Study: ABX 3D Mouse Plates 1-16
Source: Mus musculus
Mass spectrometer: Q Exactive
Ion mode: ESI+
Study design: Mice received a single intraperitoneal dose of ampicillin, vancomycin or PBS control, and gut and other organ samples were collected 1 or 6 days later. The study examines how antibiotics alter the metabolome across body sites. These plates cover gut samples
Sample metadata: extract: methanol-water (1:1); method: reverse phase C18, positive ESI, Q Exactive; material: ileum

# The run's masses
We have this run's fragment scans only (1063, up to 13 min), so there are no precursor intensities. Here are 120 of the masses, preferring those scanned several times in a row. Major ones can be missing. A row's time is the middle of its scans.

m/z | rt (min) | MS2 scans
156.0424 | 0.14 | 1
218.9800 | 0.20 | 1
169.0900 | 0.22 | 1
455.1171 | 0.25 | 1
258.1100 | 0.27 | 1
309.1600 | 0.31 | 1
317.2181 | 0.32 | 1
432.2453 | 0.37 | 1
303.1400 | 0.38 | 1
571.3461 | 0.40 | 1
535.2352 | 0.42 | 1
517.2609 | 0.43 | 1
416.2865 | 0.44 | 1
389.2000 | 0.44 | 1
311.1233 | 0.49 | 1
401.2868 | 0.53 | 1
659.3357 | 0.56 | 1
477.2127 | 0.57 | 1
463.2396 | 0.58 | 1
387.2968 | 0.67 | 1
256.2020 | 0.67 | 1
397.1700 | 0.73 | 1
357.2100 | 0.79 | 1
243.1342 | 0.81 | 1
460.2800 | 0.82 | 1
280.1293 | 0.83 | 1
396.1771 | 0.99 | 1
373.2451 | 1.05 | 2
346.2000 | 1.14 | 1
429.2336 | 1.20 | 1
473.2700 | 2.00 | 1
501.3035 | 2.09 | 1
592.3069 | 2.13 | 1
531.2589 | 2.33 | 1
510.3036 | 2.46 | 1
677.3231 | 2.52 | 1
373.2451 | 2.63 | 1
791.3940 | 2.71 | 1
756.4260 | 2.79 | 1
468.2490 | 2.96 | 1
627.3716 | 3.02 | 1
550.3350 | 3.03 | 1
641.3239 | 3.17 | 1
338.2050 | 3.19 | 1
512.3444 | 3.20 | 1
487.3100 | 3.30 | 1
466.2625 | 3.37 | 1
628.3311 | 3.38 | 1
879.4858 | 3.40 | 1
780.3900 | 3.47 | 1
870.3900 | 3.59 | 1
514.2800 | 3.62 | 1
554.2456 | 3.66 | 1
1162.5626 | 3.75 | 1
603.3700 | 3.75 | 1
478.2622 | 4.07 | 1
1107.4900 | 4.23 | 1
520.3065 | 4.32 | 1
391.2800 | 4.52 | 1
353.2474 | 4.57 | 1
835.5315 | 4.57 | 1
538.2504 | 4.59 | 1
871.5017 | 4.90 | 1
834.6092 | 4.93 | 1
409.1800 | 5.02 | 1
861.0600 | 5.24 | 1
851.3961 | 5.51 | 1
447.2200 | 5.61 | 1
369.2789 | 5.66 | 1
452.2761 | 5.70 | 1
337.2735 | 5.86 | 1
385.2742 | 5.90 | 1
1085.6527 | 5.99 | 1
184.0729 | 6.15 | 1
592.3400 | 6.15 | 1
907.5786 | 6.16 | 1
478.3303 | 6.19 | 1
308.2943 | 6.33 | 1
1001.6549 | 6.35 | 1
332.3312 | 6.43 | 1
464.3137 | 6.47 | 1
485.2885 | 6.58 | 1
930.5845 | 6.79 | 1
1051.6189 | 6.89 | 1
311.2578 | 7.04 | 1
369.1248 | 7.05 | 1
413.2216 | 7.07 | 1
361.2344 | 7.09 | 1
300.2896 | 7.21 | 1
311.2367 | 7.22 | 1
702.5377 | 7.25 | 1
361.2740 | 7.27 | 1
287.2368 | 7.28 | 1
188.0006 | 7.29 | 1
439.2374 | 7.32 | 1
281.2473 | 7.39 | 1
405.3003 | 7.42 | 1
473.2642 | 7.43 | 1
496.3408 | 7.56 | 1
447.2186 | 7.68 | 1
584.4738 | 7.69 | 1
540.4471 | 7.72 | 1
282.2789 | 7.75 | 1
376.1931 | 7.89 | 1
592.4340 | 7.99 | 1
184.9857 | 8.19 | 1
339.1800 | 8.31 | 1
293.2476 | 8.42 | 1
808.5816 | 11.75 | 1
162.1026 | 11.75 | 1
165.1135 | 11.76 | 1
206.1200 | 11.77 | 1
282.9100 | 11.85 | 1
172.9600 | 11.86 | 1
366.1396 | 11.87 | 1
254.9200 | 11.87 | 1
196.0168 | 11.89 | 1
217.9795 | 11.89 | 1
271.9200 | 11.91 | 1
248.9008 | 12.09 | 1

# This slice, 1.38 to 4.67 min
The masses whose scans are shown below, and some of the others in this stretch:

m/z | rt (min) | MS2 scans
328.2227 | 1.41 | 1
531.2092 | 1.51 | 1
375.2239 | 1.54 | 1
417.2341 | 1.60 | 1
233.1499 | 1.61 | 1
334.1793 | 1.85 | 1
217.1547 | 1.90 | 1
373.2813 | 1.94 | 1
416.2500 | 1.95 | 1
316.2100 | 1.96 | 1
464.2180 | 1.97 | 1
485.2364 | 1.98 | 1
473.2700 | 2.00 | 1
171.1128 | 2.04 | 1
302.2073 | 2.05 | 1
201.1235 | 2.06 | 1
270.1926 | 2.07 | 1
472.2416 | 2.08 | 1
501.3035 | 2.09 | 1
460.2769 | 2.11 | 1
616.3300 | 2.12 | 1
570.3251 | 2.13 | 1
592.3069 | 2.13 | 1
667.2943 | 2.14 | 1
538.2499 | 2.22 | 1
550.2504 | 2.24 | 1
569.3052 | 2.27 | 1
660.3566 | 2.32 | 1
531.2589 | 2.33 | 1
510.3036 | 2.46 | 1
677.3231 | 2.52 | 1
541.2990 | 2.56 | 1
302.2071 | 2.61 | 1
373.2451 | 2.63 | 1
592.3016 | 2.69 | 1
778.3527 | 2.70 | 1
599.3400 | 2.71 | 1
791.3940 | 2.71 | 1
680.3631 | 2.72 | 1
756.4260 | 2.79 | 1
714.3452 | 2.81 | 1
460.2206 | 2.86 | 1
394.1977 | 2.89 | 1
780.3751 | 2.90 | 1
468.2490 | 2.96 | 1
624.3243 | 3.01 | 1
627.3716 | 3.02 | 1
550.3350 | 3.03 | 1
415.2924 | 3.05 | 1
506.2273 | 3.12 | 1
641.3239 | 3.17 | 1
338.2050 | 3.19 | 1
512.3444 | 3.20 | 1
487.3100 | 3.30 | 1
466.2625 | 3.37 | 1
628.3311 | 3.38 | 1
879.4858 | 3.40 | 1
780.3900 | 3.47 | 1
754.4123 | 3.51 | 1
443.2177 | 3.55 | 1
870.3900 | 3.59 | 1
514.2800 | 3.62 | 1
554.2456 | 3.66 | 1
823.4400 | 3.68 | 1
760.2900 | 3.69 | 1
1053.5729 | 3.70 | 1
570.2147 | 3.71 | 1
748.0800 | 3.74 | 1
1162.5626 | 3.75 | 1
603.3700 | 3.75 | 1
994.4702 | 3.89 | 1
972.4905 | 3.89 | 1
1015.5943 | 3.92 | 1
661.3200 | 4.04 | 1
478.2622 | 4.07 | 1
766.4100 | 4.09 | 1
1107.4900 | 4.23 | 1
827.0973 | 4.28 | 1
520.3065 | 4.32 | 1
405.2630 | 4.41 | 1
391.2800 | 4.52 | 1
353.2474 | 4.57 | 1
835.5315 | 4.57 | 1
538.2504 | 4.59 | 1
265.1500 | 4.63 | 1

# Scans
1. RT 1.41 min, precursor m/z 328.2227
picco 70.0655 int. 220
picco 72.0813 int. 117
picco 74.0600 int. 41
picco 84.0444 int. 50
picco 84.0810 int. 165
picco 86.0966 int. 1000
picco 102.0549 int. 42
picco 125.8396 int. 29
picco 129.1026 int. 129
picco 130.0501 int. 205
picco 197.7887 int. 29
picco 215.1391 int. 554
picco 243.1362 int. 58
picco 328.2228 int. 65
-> The ion is C16H30N3O4+.
Fragment ions: m/z 70.0655 C4H8N+; m/z 72.0813 C4H10N+; m/z 74.0600 C3H8NO+; m/z 84.0444 C4H6NO+; m/z 84.0810 C5H10N+; m/z 86.0966 C5H12N+; m/z 102.0549 C4H8NO2+; m/z 129.1026 C6H13N2O+; m/z 130.0501 C5H8NO3+; m/z 215.1391 C10H19N2O3+; m/z 328.2228 C16H30N3O4+ precursor

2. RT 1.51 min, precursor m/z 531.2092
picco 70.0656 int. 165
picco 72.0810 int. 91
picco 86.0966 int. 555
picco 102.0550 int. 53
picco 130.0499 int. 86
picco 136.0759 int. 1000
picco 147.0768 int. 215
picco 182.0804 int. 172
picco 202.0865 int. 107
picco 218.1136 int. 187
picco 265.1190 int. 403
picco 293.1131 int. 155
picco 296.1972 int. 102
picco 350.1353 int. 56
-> Likely formula C25H30N4O9 ([M+H]+, ion C25H31N4O9+).
Structure candidates for C25H30N4O9 [M+H]+, most likely first: NC(Cc1ccc(O)cc1)C(=O)NC(CCC(=O)O)C(=O)NCC(=O)NC(Cc1ccc(O)cc1)C(=O)O (in silico), p=21%; none of these, p=79%
Fragment ions: m/z 70.0656 C4H8N+; m/z 72.0810 C4H10N+; m/z 86.0966 C5H12N+; m/z 102.0550 C4H8NO2+; m/z 130.0499 C5H8NO3+; m/z 136.0759 C8H10NO+; m/z 147.0768 C5H11N2O3+; m/z 202.0865 C12H12NO2+; m/z 218.1136 C8H16N3O4+; m/z 265.1190 C13H17N2O4+; m/z 293.1131 C14H17N2O5+; m/z 296.1972 C15H26N3O3+; m/z 350.1353 C16H20N3O6+

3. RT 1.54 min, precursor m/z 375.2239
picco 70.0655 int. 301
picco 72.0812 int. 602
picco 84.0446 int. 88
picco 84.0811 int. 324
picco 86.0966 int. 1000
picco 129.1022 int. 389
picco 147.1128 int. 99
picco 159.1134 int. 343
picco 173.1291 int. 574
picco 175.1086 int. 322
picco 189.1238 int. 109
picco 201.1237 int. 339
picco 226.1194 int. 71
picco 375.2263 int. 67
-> Likely formula C16H30N4O6 ([M+H]+, ion C16H31N4O6+).
Fragment ions: m/z 70.0655 C4H8N+; m/z 72.0812 C4H10N+; m/z 84.0446 C4H6NO+; m/z 84.0811 C5H10N+; m/z 86.0966 C5H12N+; m/z 129.1022 C6H13N2O+; m/z 147.1128 C6H15N2O2+; m/z 159.1134 C7H15N2O2+; m/z 173.1291 C8H17N2O2+; m/z 175.1086 C7H15N2O3+; m/z 189.1238 C8H17N2O3+; m/z 201.1237 C9H17N2O3+; m/z 226.1194 C10H16N3O3+; m/z 375.2263 C16H31N4O6+ precursor

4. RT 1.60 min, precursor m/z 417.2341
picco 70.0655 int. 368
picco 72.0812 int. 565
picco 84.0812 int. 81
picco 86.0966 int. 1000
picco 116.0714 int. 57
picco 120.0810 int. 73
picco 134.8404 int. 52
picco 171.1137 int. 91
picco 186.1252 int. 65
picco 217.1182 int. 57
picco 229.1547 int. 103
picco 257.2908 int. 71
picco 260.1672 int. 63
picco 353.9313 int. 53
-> Likely formula C18H32N4O7 ([M+H]+, ion C18H33N4O7+).
Fragment ions: m/z 70.0655 C4H8N+; m/z 72.0812 C4H10N+; m/z 84.0812 C5H10N+; m/z 86.0966 C5H12N+; m/z 116.0714 C5H10NO2+; m/z 120.0810 C8H10N+; m/z 171.1137 C8H15N2O2+; m/z 217.1182 C9H17N2O4+; m/z 229.1547 C11H21N2O3+

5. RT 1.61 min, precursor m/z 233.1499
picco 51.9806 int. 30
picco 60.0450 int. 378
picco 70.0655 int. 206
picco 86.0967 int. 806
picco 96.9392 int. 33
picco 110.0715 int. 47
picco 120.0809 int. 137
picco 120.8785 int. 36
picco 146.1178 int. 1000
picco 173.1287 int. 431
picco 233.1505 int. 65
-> Likely formula C10H20N2O4 ([M+H]+, ion C10H21N2O4+). Likely class: Carboxylic acids and derivatives.
Structure candidates for C10H20N2O4 [M+H]+, most likely first: CCC(C)C(NC(=O)C(N)CO)C(=O)OC (in silico), p=12%; none of these, p=88%
Fragment ions: m/z 60.0450 C2H6NO+; m/z 70.0655 C4H8N+; m/z 86.0967 C5H12N+; m/z 120.0809 C8H10N+; m/z 146.1178 C7H16NO2+; m/z 173.1287 C8H17N2O2+; m/z 233.1505 C10H21N2O4+ precursor

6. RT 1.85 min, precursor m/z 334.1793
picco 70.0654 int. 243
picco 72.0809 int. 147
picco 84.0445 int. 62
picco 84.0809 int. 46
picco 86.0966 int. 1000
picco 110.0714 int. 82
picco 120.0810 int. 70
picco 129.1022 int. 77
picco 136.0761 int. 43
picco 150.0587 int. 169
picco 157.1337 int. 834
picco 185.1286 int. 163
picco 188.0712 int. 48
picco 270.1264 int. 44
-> Likely formula C14H27N3O4S ([M+H]+, ion C14H28N3O4S+).
Fragment ions: m/z 70.0654 C4H8N+; m/z 72.0809 C4H10N+; m/z 84.0445 C4H6NO+; m/z 84.0809 C5H10N+; m/z 86.0966 C5H12N+; m/z 110.0714 C5H8N3+; m/z 120.0810 C8H10N+; m/z 129.1022 C6H13N2O+; m/z 136.0761 C8H10NO+; m/z 150.0587 C5H12NO2S+; m/z 157.1337 C8H17N2O+; m/z 185.1286 C9H17N2O2+; m/z 270.1264 C12H20N3O2S+

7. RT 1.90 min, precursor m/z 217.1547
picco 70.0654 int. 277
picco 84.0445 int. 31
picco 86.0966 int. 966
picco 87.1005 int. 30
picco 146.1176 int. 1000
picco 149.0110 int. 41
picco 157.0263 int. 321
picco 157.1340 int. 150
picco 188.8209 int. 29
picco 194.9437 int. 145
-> Likely formula C10H20N2O3 ([M+H]+, ion C10H21N2O3+).
Fragment ions: m/z 70.0654 C4H8N+; m/z 86.0966 C5H12N+; m/z 146.1176 C7H16NO2+; m/z 157.1340 C8H17N2O+

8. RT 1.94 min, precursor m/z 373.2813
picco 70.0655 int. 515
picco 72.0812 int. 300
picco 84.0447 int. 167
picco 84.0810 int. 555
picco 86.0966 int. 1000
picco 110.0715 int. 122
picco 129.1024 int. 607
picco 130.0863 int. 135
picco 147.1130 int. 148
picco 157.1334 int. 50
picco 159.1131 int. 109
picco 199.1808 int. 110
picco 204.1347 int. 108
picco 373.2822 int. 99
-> C18H36N4O4, [M+H]+: isoleucylisoleucyllysine or an isomer (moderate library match). CCC(C)C(N)C(=O)NC(C(=O)NC(CCCCN)C(=O)O)C(C)CC.
Fragment ions: m/z 70.0655 C4H8N+; m/z 72.0812 C4H10N+; m/z 84.0447 C4H6NO+; m/z 84.0810 C5H10N+; m/z 86.0966 C5H12N+; m/z 110.0715 C5H8N3+; m/z 129.1024 C6H13N2O+; m/z 130.0863 C6H12NO2+; m/z 147.1130 C6H15N2O2+; m/z 199.1808 C11H23N2O+; m/z 373.2822 C18H37N4O4+ precursor

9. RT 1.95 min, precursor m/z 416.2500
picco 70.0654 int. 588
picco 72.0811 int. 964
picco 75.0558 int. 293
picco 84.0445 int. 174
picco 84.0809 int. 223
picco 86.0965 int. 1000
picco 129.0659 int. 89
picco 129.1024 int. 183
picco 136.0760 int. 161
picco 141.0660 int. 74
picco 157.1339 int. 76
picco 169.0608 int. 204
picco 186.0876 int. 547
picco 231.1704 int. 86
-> Likely formula C18H33N5O6 ([M+H]+, ion C18H34N5O6+).
Fragment ions: m/z 70.0654 C4H8N+; m/z 72.0811 C4H10N+; m/z 75.0558 C2H7N2O+; m/z 84.0445 C4H6NO+; m/z 84.0809 C5H10N+; m/z 86.0965 C5H12N+; m/z 129.0659 C5H9N2O2+; m/z 129.1024 C6H13N2O+; m/z 136.0760 C8H10NO+; m/z 141.0660 C6H9N2O2+; m/z 157.1339 C8H17N2O+; m/z 169.0608 C7H9N2O3+; m/z 186.0876 C7H12N3O3+; m/z 231.1704 C11H23N2O3+

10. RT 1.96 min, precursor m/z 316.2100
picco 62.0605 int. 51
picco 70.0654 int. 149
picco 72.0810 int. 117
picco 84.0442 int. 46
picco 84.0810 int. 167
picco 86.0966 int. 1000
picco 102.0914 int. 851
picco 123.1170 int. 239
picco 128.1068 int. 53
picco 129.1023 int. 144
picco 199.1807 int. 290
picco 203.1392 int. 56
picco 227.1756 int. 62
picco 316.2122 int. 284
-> Likely formula C16H29NO5 ([M+H]+, ion C16H30NO5+).
Structure candidates for C16H29NO5 [M+H]+, most likely first: COC(=O)CCC(=O)OCCN1C(C)(C)CC(O)CC1(C)C, p=10%; CC1(C)CC(OC(=O)CCCC(=O)O)CC(C)(C)N1CCO (in silico), p=4%; COC(=O)CCC(=O)OC1CC(C)(C)N(CCO)C(C)(C)C1 (in silico), p=4%; none of these, p=82%
Fragment ions: m/z 62.0605 C2H8NO+; m/z 70.0654 C4H8N+; m/z 72.0810 C4H10N+; m/z 84.0442 C4H6NO+; m/z 84.0810 C5H10N+; m/z 86.0966 C5H12N+; m/z 102.0914 C5H12NO+; m/z 123.1170 C9H15+; m/z 128.1068 C7H14NO+; m/z 316.2122 C16H30NO5+ precursor

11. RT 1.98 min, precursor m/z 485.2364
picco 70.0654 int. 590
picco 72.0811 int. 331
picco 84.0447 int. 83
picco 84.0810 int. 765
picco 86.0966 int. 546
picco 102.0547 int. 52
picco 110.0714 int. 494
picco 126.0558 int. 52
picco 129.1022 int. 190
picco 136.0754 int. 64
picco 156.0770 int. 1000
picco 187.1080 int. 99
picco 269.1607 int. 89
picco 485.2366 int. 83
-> Likely formula C20H32N6O8 ([M+H]+, ion C20H33N6O8+).
Structure candidates for C20H32N6O8 [M+H]+, most likely first: CC(C)CC(NC(=O)C(CCC(=O)O)NC(=O)C(N)CO)C(=O)NC(Cc1cnc[nH]1)C(=O)O (in silico), p=9%; CCC(C)C(NC(=O)C(CCC(=O)O)NC(=O)C(N)CO)C(=O)NC(Cc1cnc[nH]1)C(=O)O (in silico), p=8%; none of these, p=83%
Fragment ions: m/z 70.0654 C4H8N+; m/z 72.0811 C4H10N+; m/z 84.0447 C4H6NO+; m/z 84.0810 C5H10N+; m/z 86.0966 C5H12N+; m/z 102.0547 C4H8NO2+; m/z 110.0714 C5H8N3+; m/z 126.0558 C6H8NO2+; m/z 129.1022 C6H13N2O+; m/z 136.0754 C8H10NO+; m/z 156.0770 C6H10N3O2+; m/z 187.1080 C8H15N2O3+; m/z 485.2366 C20H33N6O8+ precursor

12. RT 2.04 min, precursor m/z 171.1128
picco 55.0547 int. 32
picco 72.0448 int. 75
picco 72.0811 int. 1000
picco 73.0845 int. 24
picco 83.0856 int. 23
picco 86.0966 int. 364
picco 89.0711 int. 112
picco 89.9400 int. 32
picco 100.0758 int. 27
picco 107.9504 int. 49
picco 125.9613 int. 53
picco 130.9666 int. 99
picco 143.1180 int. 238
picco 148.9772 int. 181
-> The ion is C8H15N2O2+. Possibly formed in the source.
Fragment ions: m/z 72.0448 C3H6NO+; m/z 72.0811 C4H10N+; m/z 86.0966 C5H12N+; m/z 89.0711 C3H9N2O+; m/z 143.1180 C7H15N2O+

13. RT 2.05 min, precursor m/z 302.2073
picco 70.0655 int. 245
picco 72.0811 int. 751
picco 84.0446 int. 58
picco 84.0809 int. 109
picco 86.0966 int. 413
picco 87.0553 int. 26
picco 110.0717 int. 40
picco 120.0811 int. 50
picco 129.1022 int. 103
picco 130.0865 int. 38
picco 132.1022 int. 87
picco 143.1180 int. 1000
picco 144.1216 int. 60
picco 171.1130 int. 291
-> Likely formula C14H27N3O4 ([M+H]+, ion C14H28N3O4+).
Structure candidates for C14H27N3O4 [M+H]+, most likely first: Ala-Val-Ile, CCC(C)C(NC(=O)C(NC(=O)C(C)N)C(C)C)C(=O)O, p=18%; Ala-Val-Leu, CC(C)CC(NC(=O)C(NC(=O)C(C)N)C(C)C)C(=O)O, p=12%; none of these, p=70%
Fragment ions: m/z 70.0655 C4H8N+; m/z 72.0811 C4H10N+; m/z 84.0446 C4H6NO+; m/z 84.0809 C5H10N+; m/z 86.0966 C5H12N+; m/z 120.0811 C8H10N+; m/z 129.1022 C6H13N2O+; m/z 132.1022 C6H14NO2+; m/z 143.1180 C7H15N2O+; m/z 171.1130 C8H15N2O2+

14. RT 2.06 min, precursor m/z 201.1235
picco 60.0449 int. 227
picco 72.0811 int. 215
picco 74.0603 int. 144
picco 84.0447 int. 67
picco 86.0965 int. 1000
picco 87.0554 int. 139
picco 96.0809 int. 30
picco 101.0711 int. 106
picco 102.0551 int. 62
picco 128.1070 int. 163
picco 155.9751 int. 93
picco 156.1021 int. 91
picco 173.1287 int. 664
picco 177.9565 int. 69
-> Likely formula C9H16N2O3 ([M+H]+, ion C9H17N2O3+).
Structure candidates for C9H16N2O3 [M+H]+, most likely first: Cyclo-(Ile-Ser), CCC(C)C1NC(=O)C(CO)NC1=O, p=29%; CC(C)CC1N=C(O)C(CO)N=C1O, p=19%; none of these, p=52%
Fragment ions: m/z 60.0449 C2H6NO+; m/z 72.0811 C4H10N+; m/z 74.0603 C3H8NO+; m/z 84.0447 C4H6NO+; m/z 86.0965 C5H12N+; m/z 87.0554 C3H7N2O+; m/z 101.0711 C4H9N2O+; m/z 102.0551 C4H8NO2+; m/z 128.1070 C7H14NO+; m/z 156.1021 C8H14NO2+; m/z 173.1287 C8H17N2O2+

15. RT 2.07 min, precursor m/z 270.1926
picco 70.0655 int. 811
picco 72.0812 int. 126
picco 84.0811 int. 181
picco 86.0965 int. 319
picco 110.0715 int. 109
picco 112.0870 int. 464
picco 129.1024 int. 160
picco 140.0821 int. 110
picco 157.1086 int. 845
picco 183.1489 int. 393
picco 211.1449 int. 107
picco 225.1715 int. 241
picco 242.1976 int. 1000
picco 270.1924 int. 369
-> The ion is C12H24N5O2+.
Fragment ions: m/z 70.0655 C4H8N+; m/z 72.0812 C4H10N+; m/z 84.0811 C5H10N+; m/z 86.0965 C5H12N+; m/z 110.0715 C5H8N3+; m/z 112.0870 C5H10N3+; m/z 129.1024 C6H13N2O+; m/z 140.0821 C6H10N3O+; m/z 157.1086 C6H13N4O+; m/z 183.1489 C10H19N2O+; m/z 211.1449 C11H19N2O2+; m/z 225.1715 C11H21N4O+; m/z 242.1976 C11H24N5O+; m/z 270.1924 C12H24N5O2+ precursor

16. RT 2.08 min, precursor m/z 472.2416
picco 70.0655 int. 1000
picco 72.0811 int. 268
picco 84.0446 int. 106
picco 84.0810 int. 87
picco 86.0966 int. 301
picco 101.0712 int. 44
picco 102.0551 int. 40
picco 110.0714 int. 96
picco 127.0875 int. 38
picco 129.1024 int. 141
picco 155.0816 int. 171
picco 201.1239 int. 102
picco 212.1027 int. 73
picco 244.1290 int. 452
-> The ion is C20H34N5O8+.
Fragment ions: m/z 70.0655 C4H8N+; m/z 72.0811 C4H10N+; m/z 84.0446 C4H6NO+; m/z 84.0810 C5H10N+; m/z 86.0966 C5H12N+; m/z 101.0712 C4H9N2O+; m/z 110.0714 C5H8N3+; m/z 129.1024 C6H13N2O+; m/z 155.0816 C7H11N2O2+; m/z 201.1239 C9H17N2O3+; m/z 212.1027 C9H14N3O3+; m/z 244.1290 C10H18N3O4+

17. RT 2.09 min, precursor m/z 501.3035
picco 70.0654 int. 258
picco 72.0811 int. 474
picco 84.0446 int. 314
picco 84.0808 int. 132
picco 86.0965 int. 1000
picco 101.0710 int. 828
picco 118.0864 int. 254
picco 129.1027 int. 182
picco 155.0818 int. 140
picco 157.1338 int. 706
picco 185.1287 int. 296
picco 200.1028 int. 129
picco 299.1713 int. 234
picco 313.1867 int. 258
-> Likely formula C22H40N6O7 ([M+H]+, ion C22H41N6O7+). Likely class: Carboxylic acids and derivatives.
Structure candidates for C22H40N6O7 [M+H]+, most likely first: CCC(C)C(NC(=O)C(C)N)C(=O)NC(CCC(N)=O)C(=O)NC(C)C(=O)NC(C(=O)O)C(C)C, p=16%; CC(C)CC(NC(=O)C(C)N)C(=O)NC(CCC(N)=O)C(=O)NC(C)C(=O)NC(C(=O)O)C(C)C (in silico), p=6%; none of these, p=78%
Fragment ions: m/z 70.0654 C4H8N+; m/z 72.0811 C4H10N+; m/z 84.0446 C4H6NO+; m/z 84.0808 C5H10N+; m/z 86.0965 C5H12N+; m/z 101.0710 C4H9N2O+; m/z 118.0864 C5H12NO2+; m/z 129.1027 C6H13N2O+; m/z 155.0818 C7H11N2O2+; m/z 157.1338 C8H17N2O+; m/z 185.1287 C9H17N2O2+; m/z 200.1028 C8H14N3O3+; m/z 299.1713 C13H23N4O4+; m/z 313.1867 C14H25N4O4+

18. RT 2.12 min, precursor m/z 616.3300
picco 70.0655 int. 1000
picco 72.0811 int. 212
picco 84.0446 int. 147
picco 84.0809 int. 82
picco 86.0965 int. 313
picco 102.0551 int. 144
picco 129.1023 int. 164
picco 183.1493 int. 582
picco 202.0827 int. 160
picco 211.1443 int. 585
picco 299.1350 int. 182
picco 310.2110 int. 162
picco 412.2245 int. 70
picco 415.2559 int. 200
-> Likely formula C26H45N7O10 ([M+H]+, ion C26H46N7O10+).
Fragment ions: m/z 70.0655 C4H8N+; m/z 72.0811 C4H10N+; m/z 84.0446 C4H6NO+; m/z 84.0809 C5H10N+; m/z 86.0965 C5H12N+; m/z 102.0551 C4H8NO2+; m/z 129.1023 C6H13N2O+; m/z 183.1493 C10H19N2O+; m/z 202.0827 C7H12N3O4+; m/z 211.1443 C11H19N2O2+; m/z 412.2245 C23H30N3O4+

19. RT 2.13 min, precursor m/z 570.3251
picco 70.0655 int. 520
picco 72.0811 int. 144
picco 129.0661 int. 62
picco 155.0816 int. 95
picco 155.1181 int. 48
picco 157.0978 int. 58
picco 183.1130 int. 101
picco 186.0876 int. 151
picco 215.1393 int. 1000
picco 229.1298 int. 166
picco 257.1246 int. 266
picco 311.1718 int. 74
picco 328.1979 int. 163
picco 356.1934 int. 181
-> Likely formula C25H43N7O8 ([M+H]+, ion C25H44N7O8+).
Structure candidates for C25H43N7O8 [M+H]+, most likely first: CC(N)C(=O)NCC(=O)NCC(=O)NC(C)C(=O)NC(C(=O)N1CCCC1C(=O)NC(C(=O)O)C(C)C)C(C)C (in silico), p=7%; CC(NC(=O)CN)C(=O)NCC(=O)NC(C)C(=O)NC(C(=O)N1CCCC1C(=O)NC(C(=O)O)C(C)C)C(C)C (in silico), p=3%; none of these, p=90%
Fragment ions: m/z 70.0655 C4H8N+; m/z 72.0811 C4H10N+; m/z 129.0661 C5H9N2O2+; m/z 155.0816 C7H11N2O2+; m/z 155.1181 C8H15N2O+; m/z 157.0978 C7H13N2O2+; m/z 183.1130 C9H15N2O2+; m/z 186.0876 C7H12N3O3+; m/z 215.1393 C10H19N2O3+; m/z 229.1298 C9H17N4O3+; m/z 257.1246 C10H17N4O4+; m/z 311.1718 C14H23N4O4+; m/z 356.1934 C15H26N5O5+

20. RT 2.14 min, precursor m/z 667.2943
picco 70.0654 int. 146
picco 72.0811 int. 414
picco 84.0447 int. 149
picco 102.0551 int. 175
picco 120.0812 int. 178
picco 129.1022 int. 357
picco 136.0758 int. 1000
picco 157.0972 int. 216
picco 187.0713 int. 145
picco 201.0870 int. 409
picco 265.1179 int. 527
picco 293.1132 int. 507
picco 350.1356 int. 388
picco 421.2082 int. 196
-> Likely formula C29H42N6O12 ([M+H]+, ion C29H43N6O12+).
Structure candidates for C29H42N6O12 [M+H]+, most likely first: CC(NC(=O)C(CCC(=O)O)NC(=O)C(NC(=O)CNC(=O)C(CCC(=O)O)NC(=O)C(N)Cc1ccc(O)cc1)C(C)C)C(=O)O (in silico), p=18%; none of these, p=82%
Fragment ions: m/z 70.0654 C4H8N+; m/z 72.0811 C4H10N+; m/z 84.0447 C4H6NO+; m/z 102.0551 C4H8NO2+; m/z 120.0812 C8H10N+; m/z 129.1022 C6H13N2O+; m/z 136.0758 C8H10NO+; m/z 157.0972 C7H13N2O2+; m/z 187.0713 C7H11N2O4+; m/z 201.0870 C8H13N2O4+; m/z 265.1179 C13H17N2O4+; m/z 293.1132 C14H17N2O5+; m/z 350.1356 C16H20N3O6+

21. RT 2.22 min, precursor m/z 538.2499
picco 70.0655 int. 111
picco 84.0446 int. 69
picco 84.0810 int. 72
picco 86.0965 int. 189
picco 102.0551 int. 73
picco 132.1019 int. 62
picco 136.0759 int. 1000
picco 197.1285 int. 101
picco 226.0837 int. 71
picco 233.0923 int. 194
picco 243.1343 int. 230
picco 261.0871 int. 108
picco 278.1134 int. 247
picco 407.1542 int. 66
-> Likely formula C24H35N5O9 ([M+H]+, ion C24H36N5O9+).
Structure candidates for C24H35N5O9 [M+H]+, most likely first: CC(C)CC(NC(=O)C(CCC(=O)O)NC(=O)C(CC(N)=O)NC(=O)C(N)Cc1ccc(O)cc1)C(=O)O (in silico), p=7%; CCC(C)C(NC(=O)C(CCC(=O)O)NC(=O)C(CC(N)=O)NC(=O)C(N)Cc1ccc(O)cc1)C(=O)O (in silico), p=7%; none of these, p=86%
Fragment ions: m/z 70.0655 C4H8N+; m/z 84.0446 C4H6NO+; m/z 84.0810 C5H10N+; m/z 86.0965 C5H12N+; m/z 102.0551 C4H8NO2+; m/z 132.1019 C6H14NO2+; m/z 136.0759 C8H10NO+; m/z 197.1285 C10H17N2O2+; m/z 233.0923 C12H13N2O3+; m/z 243.1343 C11H19N2O4+; m/z 261.0871 C13H13N2O4+; m/z 278.1134 C13H16N3O4+

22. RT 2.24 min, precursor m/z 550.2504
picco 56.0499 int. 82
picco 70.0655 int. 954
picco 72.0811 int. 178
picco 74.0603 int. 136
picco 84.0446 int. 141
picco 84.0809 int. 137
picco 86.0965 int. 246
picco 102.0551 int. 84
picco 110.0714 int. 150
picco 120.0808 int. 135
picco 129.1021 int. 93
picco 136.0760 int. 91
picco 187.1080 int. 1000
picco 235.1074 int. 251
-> The ion is C25H36N5O9+.
Fragment ions: m/z 56.0499 C3H6N+; m/z 70.0655 C4H8N+; m/z 72.0811 C4H10N+; m/z 74.0603 C3H8NO+; m/z 84.0446 C4H6NO+; m/z 84.0809 C5H10N+; m/z 86.0965 C5H12N+; m/z 102.0551 C4H8NO2+; m/z 110.0714 C5H8N3+; m/z 120.0808 C8H10N+; m/z 129.1021 C6H13N2O+; m/z 136.0760 C8H10NO+; m/z 187.1080 C8H15N2O3+; m/z 235.1074 C12H15N2O3+

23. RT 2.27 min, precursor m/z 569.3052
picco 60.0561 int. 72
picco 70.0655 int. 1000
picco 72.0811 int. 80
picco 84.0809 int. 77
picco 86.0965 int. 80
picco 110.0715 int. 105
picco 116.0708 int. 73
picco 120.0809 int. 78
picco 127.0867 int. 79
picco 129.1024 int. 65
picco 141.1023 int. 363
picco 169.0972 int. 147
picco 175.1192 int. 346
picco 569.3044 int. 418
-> Likely formula C24H40N8O8 ([M+H]+, ion C24H41N8O8+).
Structure candidates for C24H40N8O8 [M+H]+, most likely first: CC(N)C(=O)N1CCCC1C(=O)N1CCCC1C(=O)NC(CCC(=O)O)C(=O)NC(CCCNC(=N)N)C(=O)O (in silico), p=17%; none of these, p=83%
Fragment ions: m/z 70.0655 C4H8N+; m/z 72.0811 C4H10N+; m/z 84.0809 C5H10N+; m/z 86.0965 C5H12N+; m/z 110.0715 C5H8N3+; m/z 116.0708 C5H10NO2+; m/z 120.0809 C8H10N+; m/z 127.0867 C6H11N2O+; m/z 129.1024 C6H13N2O+; m/z 141.1023 C7H13N2O+; m/z 169.0972 C8H13N2O2+; m/z 175.1192 C6H15N4O2+; m/z 569.3044 C24H41N8O8+ precursor

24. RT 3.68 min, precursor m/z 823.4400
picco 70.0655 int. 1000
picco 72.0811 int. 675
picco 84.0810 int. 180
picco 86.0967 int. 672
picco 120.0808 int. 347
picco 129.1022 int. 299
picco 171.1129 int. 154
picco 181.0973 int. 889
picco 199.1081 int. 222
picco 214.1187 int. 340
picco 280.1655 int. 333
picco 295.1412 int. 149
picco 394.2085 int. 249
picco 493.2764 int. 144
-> Tentative composition C46H59N6O8+. This ion alone may not settle the call.
Fragment ions: m/z 70.0655 C4H8N+; m/z 72.0811 C4H10N+; m/z 84.0810 C5H10N+; m/z 86.0967 C5H12N+; m/z 120.0808 C8H10N+; m/z 129.1022 C6H13N2O+; m/z 171.1129 C8H15N2O2+; m/z 181.0973 C9H13N2O2+; m/z 199.1081 C9H15N2O3+; m/z 214.1187 C9H16N3O3+; m/z 280.1655 C14H22N3O3+; m/z 295.1412 C13H19N4O4+; m/z 394.2085 C18H28N5O5+; m/z 493.2764 C23H37N6O6+

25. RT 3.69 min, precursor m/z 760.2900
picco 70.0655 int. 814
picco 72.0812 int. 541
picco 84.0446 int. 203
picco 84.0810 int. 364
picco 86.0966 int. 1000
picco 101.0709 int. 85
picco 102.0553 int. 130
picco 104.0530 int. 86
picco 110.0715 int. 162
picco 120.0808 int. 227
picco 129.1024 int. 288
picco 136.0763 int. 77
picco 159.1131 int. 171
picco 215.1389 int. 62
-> Likely formula C35H43N7O11 ([M+Na]+, ion C35H43N7NaO11+). This ion alone may not settle the call.
Fragment ions: m/z 70.0655 C4H8N+; m/z 72.0812 C4H10N+; m/z 84.0446 C4H6NO+; m/z 84.0810 C5H10N+; m/z 86.0966 C5H12N+; m/z 101.0709 C4H9N2O+; m/z 102.0553 C4H8NO2+; m/z 110.0715 C5H8N3+; m/z 120.0808 C8H10N+; m/z 129.1024 C6H13N2O+; m/z 136.0763 C8H10NO+; m/z 159.1131 C7H15N2O2+; m/z 215.1389 C10H19N2O3+

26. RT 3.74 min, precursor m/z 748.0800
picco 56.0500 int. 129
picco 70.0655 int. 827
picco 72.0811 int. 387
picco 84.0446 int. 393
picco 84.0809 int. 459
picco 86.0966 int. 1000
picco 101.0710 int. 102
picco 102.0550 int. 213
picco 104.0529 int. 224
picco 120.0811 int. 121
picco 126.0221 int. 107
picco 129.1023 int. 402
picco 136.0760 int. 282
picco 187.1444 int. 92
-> Low-mass fragments fit 136.0760 C8H10NO+, 129.1023 C6H13N2O+, 120.0811 C8H10N+, 102.0550 C4H8NO2+, 101.0710 C4H9N2O+, 86.0966 C5H12N+, 84.0809 C5H10N+, 84.0446 C4H6NO+, 72.0811 C4H10N+, 70.0655 C4H8N+, 56.0500 C3H6N+. Commonly read as 136.0760 (tyrosine immonium), 86.0966 (leucine or isoleucine immonium), 84.0809 (lysine or pipecolate immonium), though other structures fit. Formula: undetermined. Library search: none.

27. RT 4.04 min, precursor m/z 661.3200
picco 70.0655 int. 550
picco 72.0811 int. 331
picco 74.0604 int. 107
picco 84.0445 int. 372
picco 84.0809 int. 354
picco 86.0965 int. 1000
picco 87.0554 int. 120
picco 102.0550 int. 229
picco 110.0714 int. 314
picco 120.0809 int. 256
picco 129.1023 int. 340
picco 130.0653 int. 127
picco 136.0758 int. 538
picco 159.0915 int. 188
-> Tentative composition C34H46N4NaO8+. This ion alone may not settle the call.
Fragment ions: m/z 70.0655 C4H8N+; m/z 72.0811 C4H10N+; m/z 74.0604 C3H8NO+; m/z 84.0445 C4H6NO+; m/z 84.0809 C5H10N+; m/z 86.0965 C5H12N+; m/z 87.0554 C3H7N2O+; m/z 102.0550 C4H8NO2+; m/z 110.0714 C5H8N3+; m/z 120.0809 C8H10N+; m/z 129.1023 C6H13N2O+; m/z 130.0653 C9H8N+; m/z 136.0758 C8H10NO+; m/z 159.0915 C10H11N2+

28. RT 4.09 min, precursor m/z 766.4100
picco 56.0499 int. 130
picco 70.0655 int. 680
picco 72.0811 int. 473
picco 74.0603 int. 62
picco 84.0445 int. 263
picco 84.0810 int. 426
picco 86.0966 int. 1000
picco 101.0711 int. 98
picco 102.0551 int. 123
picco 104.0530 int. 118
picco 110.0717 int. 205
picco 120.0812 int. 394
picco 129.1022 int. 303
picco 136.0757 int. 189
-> Low-mass fragments fit 136.0757 C8H10NO+, 129.1022 C6H13N2O+, 120.0812 C8H10N+, 110.0717 C5H8N3+, 102.0551 C4H8NO2+, 101.0711 C4H9N2O+, 86.0966 C5H12N+, 84.0810 C5H10N+, 84.0445 C4H6NO+, 74.0603 C3H8NO+, 72.0811 C4H10N+, 70.0655 C4H8N+, 56.0499 C3H6N+. Commonly read as 136.0757 (tyrosine immonium), 120.0812 (phenylalanine immonium), 110.0717 (histidine immonium), though other structures fit. Formula: undetermined. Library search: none.

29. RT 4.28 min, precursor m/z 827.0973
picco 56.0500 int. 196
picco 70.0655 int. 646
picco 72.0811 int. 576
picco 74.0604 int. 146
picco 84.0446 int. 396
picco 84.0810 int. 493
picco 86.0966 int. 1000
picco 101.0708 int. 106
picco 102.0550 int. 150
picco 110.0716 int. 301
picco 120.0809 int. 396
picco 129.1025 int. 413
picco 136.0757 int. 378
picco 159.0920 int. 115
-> Low-mass fragments fit 159.0920 C10H11N2+, 136.0757 C8H10NO+, 129.1025 C6H13N2O+, 120.0809 C8H10N+, 110.0716 C5H8N3+, 102.0550 C4H8NO2+, 101.0708 C4H9N2O+, 86.0966 C5H12N+, 84.0810 C5H10N+, 84.0446 C4H6NO+, 74.0604 C3H8NO+, 72.0811 C4H10N+, 70.0655 C4H8N+, 56.0500 C3H6N+. Commonly read as 136.0757 (tyrosine immonium), 120.0809 (phenylalanine immonium), 110.0716 (histidine immonium), though other structures fit. Formula: undetermined. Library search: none.

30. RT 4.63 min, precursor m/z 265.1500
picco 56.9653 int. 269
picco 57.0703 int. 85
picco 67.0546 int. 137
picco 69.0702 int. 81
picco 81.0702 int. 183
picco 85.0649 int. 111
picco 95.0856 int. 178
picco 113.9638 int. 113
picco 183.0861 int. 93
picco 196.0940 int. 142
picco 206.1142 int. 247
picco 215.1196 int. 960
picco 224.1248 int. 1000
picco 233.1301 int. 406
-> Low-mass fragments fit 57.0703 C4H9+. Formula: undetermined. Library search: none.

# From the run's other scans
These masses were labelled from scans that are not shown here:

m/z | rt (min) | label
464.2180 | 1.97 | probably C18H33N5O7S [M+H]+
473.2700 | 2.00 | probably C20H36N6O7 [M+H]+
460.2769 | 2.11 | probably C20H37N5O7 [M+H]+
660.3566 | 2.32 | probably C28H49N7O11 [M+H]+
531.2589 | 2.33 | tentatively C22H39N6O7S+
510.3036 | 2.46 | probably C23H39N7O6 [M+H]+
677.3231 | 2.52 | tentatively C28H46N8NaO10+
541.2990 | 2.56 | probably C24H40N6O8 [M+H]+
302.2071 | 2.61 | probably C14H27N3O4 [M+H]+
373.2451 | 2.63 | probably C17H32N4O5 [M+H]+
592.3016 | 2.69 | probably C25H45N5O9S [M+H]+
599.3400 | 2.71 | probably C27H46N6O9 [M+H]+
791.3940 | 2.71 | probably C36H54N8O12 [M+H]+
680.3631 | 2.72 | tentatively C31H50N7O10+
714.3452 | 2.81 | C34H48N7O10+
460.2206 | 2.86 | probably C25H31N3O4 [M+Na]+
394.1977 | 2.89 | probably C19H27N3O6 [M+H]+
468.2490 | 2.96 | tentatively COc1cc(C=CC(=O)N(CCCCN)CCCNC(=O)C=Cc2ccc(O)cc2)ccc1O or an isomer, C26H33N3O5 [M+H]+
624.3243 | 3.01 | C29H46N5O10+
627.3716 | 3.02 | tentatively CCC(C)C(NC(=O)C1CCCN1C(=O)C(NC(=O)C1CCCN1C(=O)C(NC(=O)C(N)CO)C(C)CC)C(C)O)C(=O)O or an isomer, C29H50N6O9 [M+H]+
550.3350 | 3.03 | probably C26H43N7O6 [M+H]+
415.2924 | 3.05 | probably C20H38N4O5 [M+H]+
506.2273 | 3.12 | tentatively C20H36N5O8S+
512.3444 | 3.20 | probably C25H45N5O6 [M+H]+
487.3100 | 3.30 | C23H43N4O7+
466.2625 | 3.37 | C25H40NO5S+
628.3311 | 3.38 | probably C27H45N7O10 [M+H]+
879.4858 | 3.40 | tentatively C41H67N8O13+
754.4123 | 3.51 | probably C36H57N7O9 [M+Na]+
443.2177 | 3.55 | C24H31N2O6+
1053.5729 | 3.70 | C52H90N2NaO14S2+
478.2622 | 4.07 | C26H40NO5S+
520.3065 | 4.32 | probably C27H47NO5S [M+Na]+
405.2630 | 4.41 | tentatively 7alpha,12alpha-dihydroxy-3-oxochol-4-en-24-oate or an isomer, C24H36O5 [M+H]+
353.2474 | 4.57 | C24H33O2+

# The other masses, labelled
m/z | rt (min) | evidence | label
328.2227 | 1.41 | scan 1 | C16H30N3O4+
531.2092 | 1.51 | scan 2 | probably C25H30N4O9 [M+H]+
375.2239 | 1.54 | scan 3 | probably C16H30N4O6 [M+H]+
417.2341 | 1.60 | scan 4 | probably C18H32N4O7 [M+H]+
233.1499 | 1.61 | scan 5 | probably C10H20N2O4 [M+H]+
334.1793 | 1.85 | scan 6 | probably C14H27N3O4S [M+H]+
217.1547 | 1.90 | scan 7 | probably C10H20N2O3 [M+H]+
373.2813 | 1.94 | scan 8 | tentatively isoleucylisoleucyllysine or an isomer, C18H36N4O4 [M+H]+
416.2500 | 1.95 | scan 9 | probably C18H33N5O6 [M+H]+
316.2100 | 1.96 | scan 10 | probably C16H29NO5 [M+H]+
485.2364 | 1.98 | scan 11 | probably C20H32N6O8 [M+H]+
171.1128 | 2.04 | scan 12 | C8H15N2O2+
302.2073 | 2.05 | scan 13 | probably C14H27N3O4 [M+H]+
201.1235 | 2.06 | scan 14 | probably C9H16N2O3 [M+H]+
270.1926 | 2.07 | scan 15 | C12H24N5O2+
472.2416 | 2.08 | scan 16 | C20H34N5O8+
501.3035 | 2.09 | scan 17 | probably C22H40N6O7 [M+H]+
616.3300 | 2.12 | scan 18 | probably C26H45N7O10 [M+H]+
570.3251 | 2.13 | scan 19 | probably C25H43N7O8 [M+H]+
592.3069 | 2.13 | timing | probably [M+Na]+ of the molecule that gives 570.3251 (C25H43N7O8)
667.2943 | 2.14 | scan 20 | probably C29H42N6O12 [M+H]+
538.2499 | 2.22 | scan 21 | probably C24H35N5O9 [M+H]+
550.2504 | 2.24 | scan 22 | C25H36N5O9+
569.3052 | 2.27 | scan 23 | probably C24H40N8O8 [M+H]+
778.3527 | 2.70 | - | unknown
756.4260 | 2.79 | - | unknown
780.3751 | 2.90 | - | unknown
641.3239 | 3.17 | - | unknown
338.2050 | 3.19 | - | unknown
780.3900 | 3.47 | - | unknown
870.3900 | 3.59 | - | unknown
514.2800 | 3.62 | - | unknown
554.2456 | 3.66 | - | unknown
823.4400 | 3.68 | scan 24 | tentatively C46H59N6O8+
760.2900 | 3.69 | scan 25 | probably C35H43N7O11 [M+Na]+
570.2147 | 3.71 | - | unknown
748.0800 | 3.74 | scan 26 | unknown
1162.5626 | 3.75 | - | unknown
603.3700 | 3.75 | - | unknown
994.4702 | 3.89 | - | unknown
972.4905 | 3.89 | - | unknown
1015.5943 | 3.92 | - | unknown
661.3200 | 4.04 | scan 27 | tentatively C34H46N4NaO8+
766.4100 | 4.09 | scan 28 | unknown
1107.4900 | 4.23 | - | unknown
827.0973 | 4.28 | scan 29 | unknown
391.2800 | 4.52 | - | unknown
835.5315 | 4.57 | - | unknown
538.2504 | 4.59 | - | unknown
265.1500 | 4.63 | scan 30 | unknown

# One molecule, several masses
- At 2.13 min, 2 masses probably come from one molecule, C25H43N7O8: 570.3251 [M+H]+ and 592.3069 [M+Na]+.